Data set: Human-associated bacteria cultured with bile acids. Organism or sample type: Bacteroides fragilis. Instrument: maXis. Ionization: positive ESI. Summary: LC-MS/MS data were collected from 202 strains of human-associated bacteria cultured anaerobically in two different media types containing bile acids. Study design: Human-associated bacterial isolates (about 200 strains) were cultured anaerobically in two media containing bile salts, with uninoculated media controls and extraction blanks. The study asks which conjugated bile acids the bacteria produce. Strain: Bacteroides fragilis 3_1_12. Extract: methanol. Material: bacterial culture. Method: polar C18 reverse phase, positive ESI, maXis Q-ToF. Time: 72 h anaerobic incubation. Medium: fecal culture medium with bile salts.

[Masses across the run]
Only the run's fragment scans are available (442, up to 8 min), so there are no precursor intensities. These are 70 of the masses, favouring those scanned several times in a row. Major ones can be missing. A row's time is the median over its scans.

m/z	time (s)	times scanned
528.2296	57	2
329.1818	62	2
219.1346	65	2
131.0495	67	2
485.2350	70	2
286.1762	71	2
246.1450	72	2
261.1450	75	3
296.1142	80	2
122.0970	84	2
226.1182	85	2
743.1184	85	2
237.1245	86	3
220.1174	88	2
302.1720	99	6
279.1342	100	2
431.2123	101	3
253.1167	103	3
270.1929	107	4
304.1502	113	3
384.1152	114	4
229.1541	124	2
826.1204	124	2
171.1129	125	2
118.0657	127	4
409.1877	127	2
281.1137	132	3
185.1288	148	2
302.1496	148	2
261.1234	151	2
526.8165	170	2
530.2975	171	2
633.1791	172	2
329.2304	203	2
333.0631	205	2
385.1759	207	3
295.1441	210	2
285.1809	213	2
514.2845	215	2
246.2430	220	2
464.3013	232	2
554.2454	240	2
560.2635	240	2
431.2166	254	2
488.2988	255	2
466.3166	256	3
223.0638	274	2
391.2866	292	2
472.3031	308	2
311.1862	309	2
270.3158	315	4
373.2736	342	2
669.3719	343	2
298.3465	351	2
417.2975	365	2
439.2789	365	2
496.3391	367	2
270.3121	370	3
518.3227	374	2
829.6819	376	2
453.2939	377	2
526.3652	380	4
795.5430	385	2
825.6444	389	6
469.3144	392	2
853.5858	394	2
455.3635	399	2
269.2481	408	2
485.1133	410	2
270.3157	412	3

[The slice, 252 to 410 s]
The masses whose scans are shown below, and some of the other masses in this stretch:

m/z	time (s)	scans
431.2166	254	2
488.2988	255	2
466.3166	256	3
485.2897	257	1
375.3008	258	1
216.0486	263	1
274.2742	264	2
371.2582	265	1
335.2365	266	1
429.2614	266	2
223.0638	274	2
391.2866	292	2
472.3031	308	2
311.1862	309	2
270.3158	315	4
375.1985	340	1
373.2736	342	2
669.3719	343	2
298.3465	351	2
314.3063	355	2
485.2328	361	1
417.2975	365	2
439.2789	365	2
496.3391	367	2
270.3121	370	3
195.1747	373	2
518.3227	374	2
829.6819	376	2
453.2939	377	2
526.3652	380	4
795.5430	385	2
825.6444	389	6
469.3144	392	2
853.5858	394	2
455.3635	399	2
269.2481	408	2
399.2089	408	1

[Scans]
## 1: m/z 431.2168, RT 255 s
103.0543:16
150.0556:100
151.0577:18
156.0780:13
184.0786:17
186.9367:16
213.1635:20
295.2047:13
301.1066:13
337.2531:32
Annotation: Best ion formula, uncertain: C23H31N2O6+. This scan alone may not settle the call. (p = 0.76).
Assigned peaks:
103.0543: C8H7+
150.0556: C8H8NO2+
213.1635: C16H21+
295.2047: C21H27O+
301.1066: C17H17O5+

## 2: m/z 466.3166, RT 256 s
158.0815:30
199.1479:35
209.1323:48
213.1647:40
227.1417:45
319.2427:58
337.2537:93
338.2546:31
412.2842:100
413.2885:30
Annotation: Neutral formula C26H43NO6 ([M+H]+); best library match glycocholic acid, SMILES CC(CCC(O)=NCC(=O)O)C1CCC2C3C(O)CC4CC(O)CCC4(C)C3CC(O)C12C.
Assigned peaks:
158.0815: C7H12NO3+ (piece *C(C)CCC(O)=NCC(=O)O)
199.1479: C15H19+
209.1323: C16H17+
213.1647: C16H21+
227.1417: C16H19O+
319.2427: C24H31+
337.2537: C24H33O+
412.2842: C26H38NO3+

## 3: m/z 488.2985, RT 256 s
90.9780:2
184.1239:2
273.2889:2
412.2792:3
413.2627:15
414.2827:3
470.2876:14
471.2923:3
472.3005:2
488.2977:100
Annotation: Comes out with scan 2, and together they fit one molecule, C26H43NO6, as [M+H]+ there and [M+Na]+ here. The ion is then C26H43NNaO6+.

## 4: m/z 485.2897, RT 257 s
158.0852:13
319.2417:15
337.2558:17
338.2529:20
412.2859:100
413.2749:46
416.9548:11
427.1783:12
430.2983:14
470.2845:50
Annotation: Best ion formula, uncertain: C27H42NaO6+. This scan alone may not settle the call. Much of the strong signal is not assigned to this ion.

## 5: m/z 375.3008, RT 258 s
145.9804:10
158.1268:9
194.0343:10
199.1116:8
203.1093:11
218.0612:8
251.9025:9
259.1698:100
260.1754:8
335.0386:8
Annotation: Best ion formula, uncertain: C23H39N2O2+. (p = 0.64).
Assigned peaks:
199.1116: C14H15O+
259.1698: C17H23O2+

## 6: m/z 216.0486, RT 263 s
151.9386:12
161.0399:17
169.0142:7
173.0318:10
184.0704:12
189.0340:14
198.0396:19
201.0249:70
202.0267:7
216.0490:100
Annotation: Best ion formula, uncertain: C12H10NOS+.

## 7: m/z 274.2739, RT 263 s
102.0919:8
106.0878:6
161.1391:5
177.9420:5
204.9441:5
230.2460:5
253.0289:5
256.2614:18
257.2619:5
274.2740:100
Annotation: Best ion formula, uncertain: C16H36NO2+.

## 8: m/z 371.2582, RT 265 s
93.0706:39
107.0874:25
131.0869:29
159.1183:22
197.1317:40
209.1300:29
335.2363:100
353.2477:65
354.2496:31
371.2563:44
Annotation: Ion formula C24H35O3+; adduct and structure open. (p = 1.00).
Assigned peaks:
93.0706: C7H9+
197.1317: C15H17+
335.2363: C24H31O+
353.2477: C24H33O2+
371.2563: C24H35O3+ (precursor)

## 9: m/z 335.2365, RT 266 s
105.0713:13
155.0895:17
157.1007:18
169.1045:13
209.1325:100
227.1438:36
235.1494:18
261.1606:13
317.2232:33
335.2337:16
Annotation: Best ion formula, uncertain: C24H31O+. (p = 0.53).
Assigned peaks:
157.1007: C12H13+
209.1325: C16H17+
227.1438: C16H19O+
235.1494: C18H19+
335.2337: C24H31O+ (precursor)

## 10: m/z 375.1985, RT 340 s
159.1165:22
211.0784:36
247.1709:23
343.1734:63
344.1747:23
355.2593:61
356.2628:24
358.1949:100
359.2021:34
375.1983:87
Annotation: Precursor loses CH4O to 343.1734. Low-mass fragments fit 159.1165 C12H15+. Formula: undetermined. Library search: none.

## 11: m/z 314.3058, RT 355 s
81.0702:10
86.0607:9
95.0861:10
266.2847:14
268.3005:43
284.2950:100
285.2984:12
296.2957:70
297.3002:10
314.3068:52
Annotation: Ion formula C19H40NO2+; adduct and structure open. (p = 1.00).
Assigned peaks:
81.0702: C6H9+
86.0607: C4H8NO+
95.0861: C7H11+
266.2847: C18H36N+
268.3005: C18H38N+
284.2950: C18H38NO+
296.2957: C19H38NO+
314.3068: C19H40NO2+ (precursor)
Structure candidates for C19H39NO2 [M+H]+, most likely first:
2-amino-1-hydroxynonadecan-3-one, CCCCCCCCCCCCCCCCC(=O)C(N)CO: 0.21
none of these: 0.79

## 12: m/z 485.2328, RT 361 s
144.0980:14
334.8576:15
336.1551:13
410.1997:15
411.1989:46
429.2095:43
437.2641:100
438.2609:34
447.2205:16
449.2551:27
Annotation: Best ion formula, uncertain: C26H35FNaO6+. This scan alone may not settle the call. Much of the strong signal is not assigned to this ion.

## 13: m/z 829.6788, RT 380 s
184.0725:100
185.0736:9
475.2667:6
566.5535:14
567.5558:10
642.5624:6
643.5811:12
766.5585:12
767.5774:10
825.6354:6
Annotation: Best ion formula, uncertain: C47H94N2O7P+. (p = 0.80).
Assigned peaks:
184.0725: C5H15NO4P+
566.5535: C36H72NO3+
643.5811: C39H80O4P+

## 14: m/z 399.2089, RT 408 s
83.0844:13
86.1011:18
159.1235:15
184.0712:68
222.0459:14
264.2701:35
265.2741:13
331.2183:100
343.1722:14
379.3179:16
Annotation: Low-mass fragments fit 159.1235 C6H15N4O+. Formula: undetermined. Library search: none.

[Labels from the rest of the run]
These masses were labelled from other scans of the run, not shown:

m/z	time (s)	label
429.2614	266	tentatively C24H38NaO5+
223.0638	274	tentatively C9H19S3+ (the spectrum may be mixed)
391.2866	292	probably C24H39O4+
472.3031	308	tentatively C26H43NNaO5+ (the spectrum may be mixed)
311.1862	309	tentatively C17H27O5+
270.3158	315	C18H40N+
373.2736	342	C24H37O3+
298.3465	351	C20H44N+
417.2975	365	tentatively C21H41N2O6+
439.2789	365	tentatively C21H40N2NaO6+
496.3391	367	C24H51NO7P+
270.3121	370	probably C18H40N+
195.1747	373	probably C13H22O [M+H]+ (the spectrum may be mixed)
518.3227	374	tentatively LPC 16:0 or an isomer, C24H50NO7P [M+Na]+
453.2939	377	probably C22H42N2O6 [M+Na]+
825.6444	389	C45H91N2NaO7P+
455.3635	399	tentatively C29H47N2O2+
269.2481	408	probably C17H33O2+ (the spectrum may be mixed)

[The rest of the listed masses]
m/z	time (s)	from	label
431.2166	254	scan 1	tentatively C23H31N2O6+
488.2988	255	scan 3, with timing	probably [M+Na]+ of the molecule that gives 466.3166 (putatively glycocholic acid)
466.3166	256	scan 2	putatively glycocholic acid, C26H43NO6 [M+H]+
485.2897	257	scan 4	tentatively C27H42NaO6+ (the spectrum may be mixed)
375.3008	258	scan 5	tentatively C23H39N2O2+
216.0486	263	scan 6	tentatively C12H10NOS+
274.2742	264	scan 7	tentatively C16H36NO2+
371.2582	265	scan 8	C24H35O3+
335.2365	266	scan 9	tentatively C24H31O+
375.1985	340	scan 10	unassigned
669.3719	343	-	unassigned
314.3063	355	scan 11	C19H40NO2+
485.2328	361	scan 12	tentatively C26H35FNaO6+ (the spectrum may be mixed)
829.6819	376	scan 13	tentatively C47H94N2O7P+
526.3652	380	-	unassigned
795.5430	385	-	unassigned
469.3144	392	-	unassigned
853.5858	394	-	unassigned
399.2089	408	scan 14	unassigned

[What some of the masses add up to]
- At 256 s, 2 masses probably come from one molecule, putatively glycocholic acid (C26H43NO6): 466.3166 [M+H]+ and 488.2988 [M+Na]+.